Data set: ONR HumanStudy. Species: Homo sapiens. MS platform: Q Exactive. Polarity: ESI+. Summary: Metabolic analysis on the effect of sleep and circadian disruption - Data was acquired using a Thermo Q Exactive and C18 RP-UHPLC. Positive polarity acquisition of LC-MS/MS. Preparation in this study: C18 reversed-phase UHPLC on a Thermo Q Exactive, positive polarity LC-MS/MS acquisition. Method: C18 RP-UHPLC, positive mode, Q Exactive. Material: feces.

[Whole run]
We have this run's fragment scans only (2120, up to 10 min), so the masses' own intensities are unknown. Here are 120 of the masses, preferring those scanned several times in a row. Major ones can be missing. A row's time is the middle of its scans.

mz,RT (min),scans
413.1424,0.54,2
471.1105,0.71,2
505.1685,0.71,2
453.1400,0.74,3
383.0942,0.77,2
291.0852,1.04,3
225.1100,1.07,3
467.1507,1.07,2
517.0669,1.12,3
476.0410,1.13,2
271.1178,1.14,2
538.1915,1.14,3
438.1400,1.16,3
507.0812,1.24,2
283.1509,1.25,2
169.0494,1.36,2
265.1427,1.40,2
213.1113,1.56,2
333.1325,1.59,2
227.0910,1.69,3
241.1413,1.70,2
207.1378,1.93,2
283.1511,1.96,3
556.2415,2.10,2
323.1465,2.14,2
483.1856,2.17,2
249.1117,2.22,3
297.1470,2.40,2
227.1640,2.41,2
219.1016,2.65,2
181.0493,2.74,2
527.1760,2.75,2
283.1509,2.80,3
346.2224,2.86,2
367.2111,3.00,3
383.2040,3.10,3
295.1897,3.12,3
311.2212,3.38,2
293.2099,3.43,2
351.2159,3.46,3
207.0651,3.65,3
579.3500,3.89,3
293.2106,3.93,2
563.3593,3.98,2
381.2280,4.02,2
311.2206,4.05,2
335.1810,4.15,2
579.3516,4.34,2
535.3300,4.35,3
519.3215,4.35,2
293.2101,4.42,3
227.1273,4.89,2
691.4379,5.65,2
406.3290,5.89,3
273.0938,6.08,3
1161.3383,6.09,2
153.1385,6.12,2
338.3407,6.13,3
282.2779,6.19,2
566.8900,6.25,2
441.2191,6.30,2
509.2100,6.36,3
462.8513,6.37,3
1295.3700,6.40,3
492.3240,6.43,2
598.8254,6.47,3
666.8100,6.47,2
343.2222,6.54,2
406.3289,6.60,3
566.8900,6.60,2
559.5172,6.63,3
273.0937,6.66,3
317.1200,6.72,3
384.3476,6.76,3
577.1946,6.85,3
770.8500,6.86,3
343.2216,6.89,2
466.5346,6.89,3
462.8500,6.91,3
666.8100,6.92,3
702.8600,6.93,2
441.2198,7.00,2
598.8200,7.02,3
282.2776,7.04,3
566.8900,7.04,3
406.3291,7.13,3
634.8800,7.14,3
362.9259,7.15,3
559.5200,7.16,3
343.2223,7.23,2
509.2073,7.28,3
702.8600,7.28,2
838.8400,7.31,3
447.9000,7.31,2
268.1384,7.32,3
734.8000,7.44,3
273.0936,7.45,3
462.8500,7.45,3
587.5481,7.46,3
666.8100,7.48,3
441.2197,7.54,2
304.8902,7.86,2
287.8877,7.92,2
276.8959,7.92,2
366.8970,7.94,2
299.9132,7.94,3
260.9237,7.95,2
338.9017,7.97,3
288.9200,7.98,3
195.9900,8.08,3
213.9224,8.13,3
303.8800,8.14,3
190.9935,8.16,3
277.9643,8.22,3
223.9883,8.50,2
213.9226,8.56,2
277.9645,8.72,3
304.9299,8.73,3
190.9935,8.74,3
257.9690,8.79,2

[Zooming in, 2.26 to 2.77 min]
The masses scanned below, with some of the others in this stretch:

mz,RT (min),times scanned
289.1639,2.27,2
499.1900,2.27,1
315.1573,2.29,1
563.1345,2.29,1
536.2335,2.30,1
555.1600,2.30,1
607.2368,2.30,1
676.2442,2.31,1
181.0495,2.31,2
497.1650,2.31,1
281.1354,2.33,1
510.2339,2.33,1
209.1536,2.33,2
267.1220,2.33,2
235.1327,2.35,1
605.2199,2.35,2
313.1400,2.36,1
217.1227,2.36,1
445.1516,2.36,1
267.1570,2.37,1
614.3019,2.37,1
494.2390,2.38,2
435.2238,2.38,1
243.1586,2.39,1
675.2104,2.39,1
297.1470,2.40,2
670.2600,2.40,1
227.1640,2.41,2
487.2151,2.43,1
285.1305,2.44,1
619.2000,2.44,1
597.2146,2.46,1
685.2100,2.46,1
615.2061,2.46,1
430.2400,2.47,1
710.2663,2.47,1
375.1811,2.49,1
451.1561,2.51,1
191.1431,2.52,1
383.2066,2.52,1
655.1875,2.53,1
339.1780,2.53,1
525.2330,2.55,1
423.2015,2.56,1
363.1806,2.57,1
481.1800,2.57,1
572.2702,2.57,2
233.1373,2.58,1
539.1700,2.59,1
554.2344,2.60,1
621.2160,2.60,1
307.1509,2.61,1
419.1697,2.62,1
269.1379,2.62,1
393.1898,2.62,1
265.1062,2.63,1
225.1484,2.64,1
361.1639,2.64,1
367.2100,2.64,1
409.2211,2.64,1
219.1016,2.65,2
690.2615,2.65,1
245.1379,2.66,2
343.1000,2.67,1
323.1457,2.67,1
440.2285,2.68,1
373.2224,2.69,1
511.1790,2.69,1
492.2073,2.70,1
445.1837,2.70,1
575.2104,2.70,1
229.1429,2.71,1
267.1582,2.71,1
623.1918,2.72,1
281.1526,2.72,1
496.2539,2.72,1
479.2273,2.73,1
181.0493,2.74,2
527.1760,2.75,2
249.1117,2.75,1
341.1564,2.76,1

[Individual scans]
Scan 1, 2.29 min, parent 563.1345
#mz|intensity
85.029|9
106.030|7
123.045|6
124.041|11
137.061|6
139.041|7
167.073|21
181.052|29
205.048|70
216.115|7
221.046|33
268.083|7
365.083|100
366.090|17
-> C24H28NaO14+; most likely C24H28O14 as [M+Na]+. No structure assigned. Estimated probability 0.97.
Possible structures for C24H28O14 [M+Na]+ (probability):
- COc1cc(C(=O)OCC2OC(Oc3c(OC)cc(C(=O)O)cc3OC)C(O)C(O)C2O)cc(OC)c1O 0.45
- COc1cc(C(=O)OCC2OC(OC(=O)c3cc(OC)c(O)c(OC)c3)C(O)C(O)C2O)cc(OC)c1O 0.23
- something else 0.32
Peaks:
- 85.029 C4H5O2+
- 123.045 C7H7O2+
- 205.048 C9H10NaO4+
- 221.046 C11H9O5+
- 365.083 C15H18NaO9+

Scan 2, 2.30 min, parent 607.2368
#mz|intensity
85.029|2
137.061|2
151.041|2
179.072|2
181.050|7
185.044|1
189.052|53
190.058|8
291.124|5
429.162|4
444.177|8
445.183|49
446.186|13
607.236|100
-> C28H40NaO13+; most likely C28H40O13 as [M+Na]+. No structure assigned. Estimated probability 0.93.
Possible structures for C28H40O13 [M+Na]+ (probability):
- COc1cc(CC(CO)C(CO)Cc2cc(OC)c(OC3OC(CO)C(O)C(O)C3O)c(OC)c2)cc(OC)c1O 0.45
- COCC(Cc1cc(OC)c(O)c(OC)c1)C(COC1OC(CO)C(O)C(O)C1O)Cc1cc(O)c(O)c(OC)c1 0.04
- COc1cc(CC(CO)C(COC2OC(CO)C(O)C(O)C2O)Cc2cc(OC)c(O)c(OC)c2)cc(OC)c1O 0.03
- something else 0.48
Peaks:
- 181.050 C9H9O4+
- 189.052 C9H10NaO3+
- 291.124 C16H19O5+
- 429.162 C16H29O13+
- 445.183 C22H30NaO8+
- 607.236 C28H40NaO13+ precursor

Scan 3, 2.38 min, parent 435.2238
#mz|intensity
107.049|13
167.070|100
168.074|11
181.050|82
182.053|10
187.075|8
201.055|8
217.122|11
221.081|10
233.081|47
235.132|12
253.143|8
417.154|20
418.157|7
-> Ion formula probably C21H31N4O6+. The call may need more than this one scan. Estimated probability 0.56.
Possible structures for C21H30N4O6 [M+H]+ (probability):
- CC(C)C(NC(=O)C1CCCN1C(=O)C(Cc1ccc(O)cc1)NC(=O)CN)C(=O)O (in silico) 0.11
- something else 0.89
Peaks:
- 107.049 C7H7O+
- 167.070 C9H11O3+
- 187.075 C12H11O2+
- 201.055 C12H9O3+
- 217.122 C14H17O2+
- 235.132 C14H19O3+

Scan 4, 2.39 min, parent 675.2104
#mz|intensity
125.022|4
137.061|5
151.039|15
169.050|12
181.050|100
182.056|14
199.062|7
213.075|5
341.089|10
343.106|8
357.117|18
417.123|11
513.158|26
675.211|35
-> Ion formula probably C29H39O18+. Estimated probability 0.58.
Peaks:
- 151.039 C8H7O3+
- 169.050 C8H9O4+
- 181.050 C9H9O4+
- 213.075 C10H13O5+
- 341.089 C15H17O9+
- 357.117 C16H21O9+
- 417.123 C14H25O14+
- 513.158 C23H29O13+
- 675.211 C29H39O18+ precursor

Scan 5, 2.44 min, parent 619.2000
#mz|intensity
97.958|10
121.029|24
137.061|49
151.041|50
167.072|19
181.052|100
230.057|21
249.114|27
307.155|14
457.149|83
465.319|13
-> Composition C28H36NaO14+; not identified further. Another ion of the same compound would help confirm this.

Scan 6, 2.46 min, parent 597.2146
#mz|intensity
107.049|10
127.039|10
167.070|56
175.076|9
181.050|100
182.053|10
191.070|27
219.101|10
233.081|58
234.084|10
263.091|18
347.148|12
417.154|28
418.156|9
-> Tentatively COc1cc(C(=O)C2COC(c3cc(OC)c(OC4OC(CO)C(O)C(O)C4O)c(OC)c3)C2CO)cc(OC)c1O or a related isomer (C28H36O14, [M+H]+). Estimated probability 0.51. Likely class: Lignan glycosides.
Peaks:
- 107.049 C7H7O+
- 127.039 C6H7O3+
- 167.070 C9H11O3+
- 175.076 C11H11O2+
- 181.050 C9H9O4+
- 191.070 C11H11O3+
- 219.101 C13H15O3+
- 233.081 C13H13O4+
- 263.091 C14H15O5+
- 347.148 C19H23O6+
- 417.154 C22H25O8+

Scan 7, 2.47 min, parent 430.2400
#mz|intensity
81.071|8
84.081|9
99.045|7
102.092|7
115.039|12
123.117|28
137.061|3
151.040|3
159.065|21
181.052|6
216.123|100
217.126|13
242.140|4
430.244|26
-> Likely COC(=O)CCC(=O)OCCN1C(C)(C)CC(OC(=O)CCC(=O)OC)CC1(C)C (C21H35NO8, [M+H]+). Estimated probability 0.76.
Possible structures for C21H35NO8 [M+H]+ (probability):
- COC(=O)CCC(=O)OCCN1C(C)(C)CC(OC(=O)CCC(=O)OC)CC1(C)C 0.76
- something else 0.24
Peaks:
- 81.071 C6H9+
- 84.081 C5H10N+ tetrahydropyridinium (piperidine type)
- 99.045 C5H7O2+
- 102.092 C5H12NO+
- 115.039 C5H7O3+
- 123.117 C9H15+
- 159.065 C7H11O4+
- 216.123 C10H18NO4+
- 242.140 C12H20NO4+
- 430.244 C21H36NO8+ precursor

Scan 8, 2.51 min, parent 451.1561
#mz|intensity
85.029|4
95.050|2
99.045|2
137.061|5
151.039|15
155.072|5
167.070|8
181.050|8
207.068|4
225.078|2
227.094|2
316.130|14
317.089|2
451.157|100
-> By mass alone: 95.050 C6H7O+, 85.029 C4H5O2+.

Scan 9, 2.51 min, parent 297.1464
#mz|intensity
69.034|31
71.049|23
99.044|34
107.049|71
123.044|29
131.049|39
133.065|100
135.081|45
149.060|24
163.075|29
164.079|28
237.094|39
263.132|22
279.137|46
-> Ion formula probably C19H21O3+. A better scan would help confirm this. Estimated probability 0.88.
Possible structures for C19H20O3 [M+H]+ (probability):
- acerogenin C, O=C1CCCCc2ccc(O)c(c2)Oc2ccc(cc2)CC1 0.07
- Acerogenin L, O=C1CCCCc2ccc(cc2)Oc2cc(ccc2O)CC1 0.05
- something else 0.88
Peaks:
- 69.034 C4H5O+
- 71.049 C4H7O+
- 99.044 C5H7O2+
- 107.049 C7H7O+
- 123.044 C7H7O2+
- 131.049 C9H7O+
- 133.065 C9H9O+
- 135.081 C9H11O+
- 149.060 C9H9O2+
- 163.075 C10H11O2+
- 279.137 C19H19O2+ (H2O lost)

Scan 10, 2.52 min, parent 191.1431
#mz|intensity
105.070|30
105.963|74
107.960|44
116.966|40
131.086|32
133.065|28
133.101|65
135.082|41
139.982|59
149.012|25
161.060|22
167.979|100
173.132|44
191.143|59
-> C13H19O+; most likely C13H18O as [M+H]+. No structure assigned. Much of the strong signal is not assigned to this ion.

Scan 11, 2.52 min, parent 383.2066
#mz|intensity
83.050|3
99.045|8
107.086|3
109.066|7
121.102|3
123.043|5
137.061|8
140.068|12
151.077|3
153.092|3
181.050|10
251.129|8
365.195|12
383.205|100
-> Precursor loses H2O to 365.195. By mass alone: 153.092 C9H13O2+, 151.077 C9H11O2+, 121.102 C9H13+, 107.086 C8H11+, 99.045 C5H7O2+.

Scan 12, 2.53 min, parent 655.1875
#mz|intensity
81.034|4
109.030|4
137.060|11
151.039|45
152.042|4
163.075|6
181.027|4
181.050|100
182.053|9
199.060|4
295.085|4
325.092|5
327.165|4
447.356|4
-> Ion formula probably C29H35O17+. Estimated probability 0.51.
Peaks:
- 137.060 C8H9O2+
- 151.039 C8H7O3+
- 163.075 C10H11O2+
- 181.050 C9H9O4+
- 199.060 C9H11O5+
- 325.092 C15H17O8+

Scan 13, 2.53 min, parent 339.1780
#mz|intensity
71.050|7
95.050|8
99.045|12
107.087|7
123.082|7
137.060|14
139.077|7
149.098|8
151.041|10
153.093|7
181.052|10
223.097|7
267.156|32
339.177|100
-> Ion formula probably C18H27O6+. The call may need more than this one scan.

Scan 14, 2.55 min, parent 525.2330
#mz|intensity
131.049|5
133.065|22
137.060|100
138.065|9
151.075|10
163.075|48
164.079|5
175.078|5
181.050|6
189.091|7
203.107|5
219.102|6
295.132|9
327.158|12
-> Tentatively Secoisolariciresinol monoglucoside, COc1cc(CC(CO)C(COC2OC(CO)C(O)C(O)C2O)Cc2ccc(O)c(OC)c2)ccc1O or a related isomer (C26H36O11, [M+H]+). Estimated probability 0.51. Likely class: Lignan glycosides.
Possible structures for C26H36O11 [M+H]+ (probability):
- Secoisolariciresinol monoglucoside, COc1cc(CC(CO)C(COC2OC(CO)C(O)C(O)C2O)Cc2ccc(O)c(OC)c2)ccc1O 0.27
- something else 0.73
Peaks:
- 131.049 C9H7O+
- 133.065 C9H9O+
- 137.060 C8H9O2+
- 151.075 C9H11O2+
- 163.075 C10H11O2+
- 181.050 C9H9O4+
- 189.091 C12H13O2+
- 203.107 C13H15O2+
- 219.102 C13H15O3+
- 327.158 C20H23O4+

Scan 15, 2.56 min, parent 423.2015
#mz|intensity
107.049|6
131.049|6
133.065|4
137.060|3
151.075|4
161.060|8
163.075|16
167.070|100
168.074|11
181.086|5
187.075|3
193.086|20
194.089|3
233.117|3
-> [M+H]+ of C22H30O8; best candidate, uncertain: 5,5'-Dimethoxysecoisolariciresinol, COc1cc(CC(CO)C(CO)Cc2cc(OC)c(O)c(OC)c2)cc(OC)c1O. Estimated probability 0.56.
Possible structures for C22H30O8 [M+H]+ (probability):
- 5,5'-Dimethoxysecoisolariciresinol, COc1cc(CC(CO)C(CO)Cc2cc(OC)c(O)c(OC)c2)cc(OC)c1O 0.56
- COc1cc(CC(O)C(O)CC(O)CCc2cc(OC)c(O)c(OC)c2)ccc1O 0.04
- something else 0.40
Peaks:
- 107.049 C7H7O+
- 131.049 C9H7O+
- 133.065 C9H9O+
- 161.060 C10H9O2+
- 163.075 C10H11O2+
- 167.070 C9H11O3+
- 181.086 C10H13O3+
- 193.086 C11H13O3+

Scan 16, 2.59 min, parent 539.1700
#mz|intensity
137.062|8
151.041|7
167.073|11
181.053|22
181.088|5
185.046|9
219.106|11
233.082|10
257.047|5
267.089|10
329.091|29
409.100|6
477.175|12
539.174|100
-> Composition C23H32NaO13+; not identified further. A better scan would help confirm this.

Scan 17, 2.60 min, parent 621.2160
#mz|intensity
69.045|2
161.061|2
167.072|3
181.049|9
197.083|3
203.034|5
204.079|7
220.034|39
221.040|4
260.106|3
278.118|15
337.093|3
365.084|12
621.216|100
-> C28H38NaO14+; most likely C28H38O14 as [M+Na]+. No structure assigned. Estimated probability 0.89.
Peaks:
- 181.049 C9H9O4+
- 203.034 C11H7O4+
- 337.093 C16H17O8+
- 621.216 C28H38NaO14+ precursor

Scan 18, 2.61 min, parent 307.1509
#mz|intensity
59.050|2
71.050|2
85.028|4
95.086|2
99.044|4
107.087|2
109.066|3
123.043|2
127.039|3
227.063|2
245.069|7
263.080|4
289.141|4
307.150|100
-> Ion formula probably C15H24NaO5+. Estimated probability 0.68.
Peaks:
- 59.050 C3H7O+
- 71.050 C4H7O+
- 85.028 C4H5O2+
- 95.086 C7H11+
- 99.044 C5H7O2+
- 107.087 C8H11+
- 109.066 C7H9O+
- 123.043 C7H7O2+
- 127.039 C6H7O3+
- 289.141 C15H22NaO4+ (H2O lost)
- 307.150 C15H24NaO5+ precursor

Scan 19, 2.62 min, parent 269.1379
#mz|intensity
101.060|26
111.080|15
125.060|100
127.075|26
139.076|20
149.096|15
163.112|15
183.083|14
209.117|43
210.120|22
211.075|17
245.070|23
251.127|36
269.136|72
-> C14H21O5+; most likely C14H20O5 as [M+H]+. No structure assigned. Estimated probability 0.83.
Peaks:
- 101.060 C5H9O2+
- 111.080 C7H11O+
- 125.060 C7H9O2+
- 127.075 C7H11O2+
- 139.076 C8H11O2+
- 149.096 C10H13O+
- 163.112 C11H15O+
- 209.117 C12H17O3+ (C2H4O2 lost)
- 251.127 C14H19O4+ (H2O lost)
- 269.136 C14H21O5+ precursor

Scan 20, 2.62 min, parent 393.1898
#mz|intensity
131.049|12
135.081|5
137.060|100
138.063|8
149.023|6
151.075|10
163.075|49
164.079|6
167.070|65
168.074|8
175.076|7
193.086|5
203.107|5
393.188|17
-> C21H29O7+; most likely C21H28O7 as [M+H]+. No structure assigned. Estimated probability 0.99.
Possible structures for C21H28O7 [M+H]+ (probability):
- COc1cc(CC(CO)C(CO)Cc2cc(OC)c(O)c(OC)c2)ccc1O 0.44
- something else 0.56
Peaks:
- 131.049 C9H7O+
- 135.081 C9H11O+
- 137.060 C8H9O2+
- 149.023 C8H5O3+
- 151.075 C9H11O2+
- 163.075 C10H11O2+
- 167.070 C9H11O3+
- 175.076 C11H11O2+
- 193.086 C11H13O3+
- 203.107 C13H15O2+
- 393.188 C21H29O7+ precursor

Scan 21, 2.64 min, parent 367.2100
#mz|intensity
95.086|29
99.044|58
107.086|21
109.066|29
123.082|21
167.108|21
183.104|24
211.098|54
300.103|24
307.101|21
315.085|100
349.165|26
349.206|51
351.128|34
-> By mass alone: 123.082 C8H11O+, 109.066 C7H9O+, 107.086 C8H11+, 95.086 C7H11+.

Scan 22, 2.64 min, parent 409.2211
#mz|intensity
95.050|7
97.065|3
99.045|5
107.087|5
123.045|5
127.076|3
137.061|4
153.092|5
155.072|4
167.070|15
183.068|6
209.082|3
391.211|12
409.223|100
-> C20H34NaO7+; most likely C20H34O7 as [M+Na]+. No structure assigned. A better scan would help confirm this. Estimated probability 0.81.
Peaks:
- 95.050 C6H7O+
- 97.065 C6H9O+
- 99.045 C5H7O2+
- 107.087 C8H11+
- 123.045 C7H7O2+
- 127.076 C7H11O2+
- 137.061 C8H9O2+
- 167.070 C9H11O3+
- 209.082 C11H13O4+
- 391.211 C20H32NaO6+ (H2O lost)
- 409.223 C20H34NaO7+ precursor

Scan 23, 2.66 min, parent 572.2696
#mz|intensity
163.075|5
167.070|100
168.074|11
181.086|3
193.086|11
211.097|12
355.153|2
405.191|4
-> Tentatively Ssioriside, COc1cc(CC(CO)C(COC2OCC(O)C(O)C2O)Cc2cc(OC)c(O)c(OC)c2)cc(OC)c1O or a related isomer (C27H38O12, [M+NH4]+). Estimated probability 0.64.
Peaks:
- 163.075 C10H11O2+
- 167.070 C9H11O3+
- 193.086 C11H13O3+
- 211.097 C11H15O4+
- 405.191 C22H29O7+

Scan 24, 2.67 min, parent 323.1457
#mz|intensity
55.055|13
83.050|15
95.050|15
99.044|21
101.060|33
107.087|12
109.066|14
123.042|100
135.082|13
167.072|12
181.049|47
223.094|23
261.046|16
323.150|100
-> By mass alone: 109.066 C7H9O+, 107.087 C8H11+, 95.050 C6H7O+, 83.050 C5H7O+, 55.055 C4H7+.

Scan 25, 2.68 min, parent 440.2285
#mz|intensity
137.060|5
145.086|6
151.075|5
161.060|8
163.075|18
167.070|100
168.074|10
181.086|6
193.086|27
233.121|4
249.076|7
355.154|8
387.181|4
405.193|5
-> [M+NH4]+ of C22H30O8; best candidate, uncertain: 5,5'-Dimethoxysecoisolariciresinol, COc1cc(CC(CO)C(CO)Cc2cc(OC)c(O)c(OC)c2)cc(OC)c1O. Estimated probability 0.52. Likely class: Dibenzylbutane lignans.
Possible structures for C22H30O8 [M+NH4]+ (probability):
- 5,5'-Dimethoxysecoisolariciresinol, COc1cc(CC(CO)C(CO)Cc2cc(OC)c(O)c(OC)c2)cc(OC)c1O 0.52
- something else 0.48
Peaks:
- 137.060 C8H9O2+
- 145.086 C7H13O3+
- 151.075 C9H11O2+
- 161.060 C10H9O2+
- 163.075 C10H11O2+
- 167.070 C9H11O3+
- 181.086 C10H13O3+
- 193.086 C11H13O3+
- 249.076 C13H13O5+
- 355.154 C21H23O5+
- 387.181 C22H27O6+ (2 H2O + NH3 lost)
- 405.193 C22H29O7+ (H2O + NH3 lost)

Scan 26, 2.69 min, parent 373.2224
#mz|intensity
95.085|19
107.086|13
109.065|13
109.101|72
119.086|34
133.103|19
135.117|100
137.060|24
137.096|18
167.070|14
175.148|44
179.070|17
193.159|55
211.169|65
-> C19H33O7+; most likely C19H32O7 as [M+H]+. No structure assigned. Estimated probability 0.95.
Possible structures for C19H32O7 [M+H]+ (probability):
- CC1=CC(=O)CC(C)(C)C1CCC(C)OC1OC(CO)C(O)C(O)C1O 0.12
- something else 0.88
Peaks:
- 95.085 C7H11+
- 107.086 C8H11+
- 109.065 C7H9O+
- 109.101 C8H13+
- 119.086 C9H11+
- 135.117 C10H15+
- 137.060 C8H9O2+
- 137.096 C9H13O+
- 167.070 C9H11O3+
- 175.148 C13H19+
- 179.070 C10H11O3+
- 193.159 C13H21O+
- 211.169 C13H23O2+

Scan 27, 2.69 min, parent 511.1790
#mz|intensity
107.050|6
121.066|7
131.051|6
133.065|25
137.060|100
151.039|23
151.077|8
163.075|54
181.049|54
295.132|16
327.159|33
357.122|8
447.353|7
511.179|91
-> Ion formula probably C24H31O12+. A better scan would help confirm this. Estimated probability 0.65.
Peaks:
- 107.050 C7H7O+
- 121.066 C8H9O+
- 133.065 C9H9O+
- 137.060 C8H9O2+
- 151.039 C8H7O3+
- 163.075 C10H11O2+
- 181.049 C9H9O4+
- 295.132 C19H19O3+
- 327.159 C20H23O4+
- 511.179 C24H31O12+ precursor

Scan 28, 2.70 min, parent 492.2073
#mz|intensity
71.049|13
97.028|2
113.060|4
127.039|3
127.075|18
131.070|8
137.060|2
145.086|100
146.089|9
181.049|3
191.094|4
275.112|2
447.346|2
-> C21H34NO12+; most likely C21H30O12 as [M+NH4]+. No structure assigned. Estimated probability 0.91.
Peaks:
- 71.049 C4H7O+
- 113.060 C6H9O2+
- 127.075 C7H11O2+
- 131.070 C6H11O3+
- 145.086 C7H13O3+

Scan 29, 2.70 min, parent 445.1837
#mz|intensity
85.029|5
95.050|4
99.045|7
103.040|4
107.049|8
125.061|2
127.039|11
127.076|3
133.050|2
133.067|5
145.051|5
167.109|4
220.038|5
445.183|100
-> Comes out with scan 25, and together they fit one molecule, C22H30O8, as [M+NH4]+ there and [M+Na]+ here. That would make the ion C22H30NaO8+.
Peaks:
- 85.029 C4H5O2+
- 95.050 C6H7O+
- 99.045 C5H7O2+
- 103.040 C4H7O3+
- 107.049 C7H7O+
- 125.061 C7H9O2+
- 127.039 C6H7O3+
- 127.076 C7H11O2+
- 133.050 C5H9O4+
- 445.183 C22H30NaO8+ precursor

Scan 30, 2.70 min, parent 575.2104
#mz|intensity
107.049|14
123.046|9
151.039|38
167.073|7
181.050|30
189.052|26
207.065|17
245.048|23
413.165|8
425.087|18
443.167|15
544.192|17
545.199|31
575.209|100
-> Ion formula probably C27H36NaO12+. Estimated probability 0.59.
Peaks:
- 107.049 C7H7O+
- 151.039 C8H7O3+
- 181.050 C9H9O4+
- 189.052 C9H10NaO3+
- 207.065 C11H11O4+
- 245.048 C6H13O10+
- 443.167 C22H28NaO8+
- 545.199 C26H34NaO11+ (CH2O lost)
- 575.209 C27H36NaO12+ precursor

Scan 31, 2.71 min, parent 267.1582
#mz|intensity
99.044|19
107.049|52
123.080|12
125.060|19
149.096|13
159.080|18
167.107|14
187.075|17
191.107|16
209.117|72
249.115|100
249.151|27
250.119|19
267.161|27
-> Composition C15H23O4+; not identified further. Estimated probability 0.98.
Peaks:
- 99.044 C5H7O2+
- 107.049 C7H7O+
- 123.080 C8H11O+
- 125.060 C7H9O2+
- 149.096 C10H13O+
- 167.107 C10H15O2+
- 187.075 C12H11O2+
- 191.107 C12H15O2+ (C3H8O2 lost)
- 209.117 C12H17O3+ (C3H6O lost)
- 267.161 C15H23O4+ precursor

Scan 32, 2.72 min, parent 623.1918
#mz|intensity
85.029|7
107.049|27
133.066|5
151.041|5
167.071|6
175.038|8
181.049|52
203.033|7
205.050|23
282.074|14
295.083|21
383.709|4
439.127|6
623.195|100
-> Ion formula probably C27H36NaO15+. Another ion of the same compound would help confirm this. Estimated probability 0.65.
Peaks:
- 85.029 C4H5O2+
- 107.049 C7H7O+
- 133.066 C9H9O+
- 167.071 C9H11O3+
- 175.038 C10H7O3+
- 181.049 C9H9O4+
- 205.050 C11H9O4+
- 295.083 C14H15O7+
- 439.127 C20H23O11+
- 623.195 C27H36NaO15+ precursor

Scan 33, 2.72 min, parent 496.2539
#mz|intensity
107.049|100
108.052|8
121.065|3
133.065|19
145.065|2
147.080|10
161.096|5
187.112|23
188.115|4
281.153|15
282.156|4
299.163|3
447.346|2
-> Tentatively OCC1OC(OC(CCc2ccc(O)cc2)CC(O)CCc2ccc(O)cc2)C(O)C(O)C1O or a related isomer (C25H34O9, [M+NH4]+). Estimated probability 0.52.
Peaks:
- 107.049 C7H7O+
- 133.065 C9H9O+
- 147.080 C10H11O+
- 161.096 C11H13O+
- 187.112 C13H15O+

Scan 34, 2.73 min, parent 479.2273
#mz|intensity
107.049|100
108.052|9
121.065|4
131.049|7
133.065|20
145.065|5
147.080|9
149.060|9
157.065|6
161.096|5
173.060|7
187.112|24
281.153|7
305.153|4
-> Comes out with scan 33, and the two masses fit one molecule, C25H34O9, as [M+NH4]+ there and [M+H]+ here. Tentatively OCC1OC(OC(CCc2ccc(O)cc2)CC(O)CCc2ccc(O)cc2)C(O)C(O)C1O or a related isomer (C25H34O9, [M+H]+). Estimated probability 0.59.
Peaks:
- 107.049 C7H7O+
- 121.065 C8H9O+
- 131.049 C9H7O+
- 133.065 C9H9O+
- 145.065 C10H9O+
- 147.080 C10H11O+
- 149.060 C9H9O2+
- 157.065 C11H9O+
- 161.096 C11H13O+
- 173.060 C11H9O2+
- 187.112 C13H15O+
- 281.153 C19H21O2+

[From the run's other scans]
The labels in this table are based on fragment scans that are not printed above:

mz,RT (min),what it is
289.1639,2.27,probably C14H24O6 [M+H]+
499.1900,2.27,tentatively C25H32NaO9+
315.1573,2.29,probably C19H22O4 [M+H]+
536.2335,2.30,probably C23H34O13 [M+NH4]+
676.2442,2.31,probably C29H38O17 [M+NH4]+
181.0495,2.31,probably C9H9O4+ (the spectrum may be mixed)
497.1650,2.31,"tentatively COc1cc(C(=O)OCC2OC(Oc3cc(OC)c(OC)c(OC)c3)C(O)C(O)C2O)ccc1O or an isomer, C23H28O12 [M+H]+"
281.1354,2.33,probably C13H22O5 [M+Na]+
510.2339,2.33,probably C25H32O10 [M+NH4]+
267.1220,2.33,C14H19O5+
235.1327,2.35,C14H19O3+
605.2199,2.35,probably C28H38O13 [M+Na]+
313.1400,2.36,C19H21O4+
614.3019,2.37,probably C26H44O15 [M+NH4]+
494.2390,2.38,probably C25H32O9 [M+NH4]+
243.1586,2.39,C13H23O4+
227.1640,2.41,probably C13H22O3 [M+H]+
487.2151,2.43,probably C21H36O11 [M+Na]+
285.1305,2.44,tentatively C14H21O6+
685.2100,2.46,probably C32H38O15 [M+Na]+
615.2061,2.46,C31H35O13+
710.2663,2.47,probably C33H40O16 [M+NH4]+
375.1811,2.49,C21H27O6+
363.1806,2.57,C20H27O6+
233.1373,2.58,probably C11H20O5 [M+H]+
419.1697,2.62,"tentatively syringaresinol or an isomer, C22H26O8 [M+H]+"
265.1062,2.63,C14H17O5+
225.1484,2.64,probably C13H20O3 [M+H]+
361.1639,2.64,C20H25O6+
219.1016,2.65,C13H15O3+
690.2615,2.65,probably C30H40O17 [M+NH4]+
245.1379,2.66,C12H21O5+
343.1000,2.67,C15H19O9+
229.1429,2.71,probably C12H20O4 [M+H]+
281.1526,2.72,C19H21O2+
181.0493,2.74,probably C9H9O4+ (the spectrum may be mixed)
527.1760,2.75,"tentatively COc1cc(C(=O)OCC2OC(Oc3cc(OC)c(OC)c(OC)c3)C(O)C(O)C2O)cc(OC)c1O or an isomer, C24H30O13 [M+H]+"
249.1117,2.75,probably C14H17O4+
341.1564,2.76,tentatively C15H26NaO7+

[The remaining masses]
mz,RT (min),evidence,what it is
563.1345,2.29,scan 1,probably C24H28O14 [M+Na]+
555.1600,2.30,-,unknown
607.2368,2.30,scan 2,probably C28H40O13 [M+Na]+
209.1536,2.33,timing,probably [M+H-H2O]+ of the molecule that gives 227.1640 (C13H22O3)
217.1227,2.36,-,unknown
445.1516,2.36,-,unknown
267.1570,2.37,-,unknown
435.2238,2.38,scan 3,tentatively C21H31N4O6+
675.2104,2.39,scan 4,tentatively C29H39O18+
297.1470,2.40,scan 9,tentatively C19H21O3+
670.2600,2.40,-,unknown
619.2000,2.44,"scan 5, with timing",probably [M+Na]+ of the molecule that gives 597.2146 (C28H36O14)
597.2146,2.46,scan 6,"tentatively COc1cc(C(=O)C2COC(c3cc(OC)c(OC4OC(CO)C(O)C(O)C4O)c(OC)c3)C2CO)cc(OC)c1O or an isomer, C28H36O14 [M+H]+"
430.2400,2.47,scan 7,"likely COC(=O)CCC(=O)OCCN1C(C)(C)CC(OC(=O)CCC(=O)OC)CC1(C)C, C21H35NO8 [M+H]+, usually a lab contaminant"
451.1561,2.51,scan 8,unknown
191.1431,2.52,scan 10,probably C13H18O [M+H]+ (the spectrum may be mixed)
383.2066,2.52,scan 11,unknown
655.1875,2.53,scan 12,tentatively C29H35O17+
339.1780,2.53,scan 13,tentatively C18H27O6+
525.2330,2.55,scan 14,"tentatively Secoisolariciresinol monoglucoside or an isomer, C26H36O11 [M+H]+"
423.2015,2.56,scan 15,"tentatively 5,5'-Dimethoxysecoisolariciresinol, C22H30O8 [M+H]+"
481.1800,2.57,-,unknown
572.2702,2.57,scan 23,"tentatively Ssioriside or an isomer, C27H38O12 [M+NH4]+"
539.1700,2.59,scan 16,probably C23H32NaO13+
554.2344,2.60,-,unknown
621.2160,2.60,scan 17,probably C28H38O14 [M+Na]+
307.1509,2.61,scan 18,tentatively C15H24NaO5+
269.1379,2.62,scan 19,probably C14H20O5 [M+H]+
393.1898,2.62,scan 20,probably C21H28O7 [M+H]+
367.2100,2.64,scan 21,unknown
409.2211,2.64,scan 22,probably C20H34O7 [M+Na]+
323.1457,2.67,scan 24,unknown
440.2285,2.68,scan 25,"tentatively 5,5'-Dimethoxysecoisolariciresinol, C22H30O8 [M+NH4]+"
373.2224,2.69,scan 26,probably C19H32O7 [M+H]+
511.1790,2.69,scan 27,tentatively C24H31O12+
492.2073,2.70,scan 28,probably C21H30O12 [M+NH4]+
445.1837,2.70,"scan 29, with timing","probably [M+Na]+ of the molecule that gives 440.2285 (tentatively 5,5'-Dimethoxysecoisolariciresinol)"
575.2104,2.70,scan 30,tentatively C27H36NaO12+
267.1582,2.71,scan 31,C15H23O4+
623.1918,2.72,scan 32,tentatively C27H36NaO15+
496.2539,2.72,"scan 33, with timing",probably [M+NH4]+ of the molecule that gives 479.2273 (C25H34O9)
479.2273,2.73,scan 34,"tentatively OCC1OC(OC(CCc2ccc(O)cc2)CC(O)CCc2ccc(O)cc2)C(O)C(O)C1O or an isomer, C25H34O9 [M+H]+"

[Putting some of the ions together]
- At 2.41 min, 2 masses probably come from one molecule, C13H22O3: 227.1640 [M+H]+ and 209.1536 [M+H-H2O]+.
- At 2.46 min, 2 masses probably come from one molecule, tentatively COc1cc(C(=O)C2COC(c3cc(OC)c(OC4OC(CO)C(O)C(O)C4O)c(OC)c3)C2CO)cc(OC)c1O or an isomer (C28H36O14): 597.2146 [M+H]+ and 619.2000 [M+Na]+.
- At 2.68 min, 2 masses probably come from one molecule, tentatively 5,5'-Dimethoxysecoisolariciresinol (C22H30O8): 440.2285 [M+NH4]+ and 445.1837 [M+Na]+.
- At 2.73 min, 2 masses probably come from one molecule, tentatively OCC1OC(OC(CCc2ccc(O)cc2)CC(O)CCc2ccc(O)cc2)C(O)C(O)C1O or an isomer (C25H34O9): 479.2273 [M+H]+ and 496.2539 [M+NH4]+.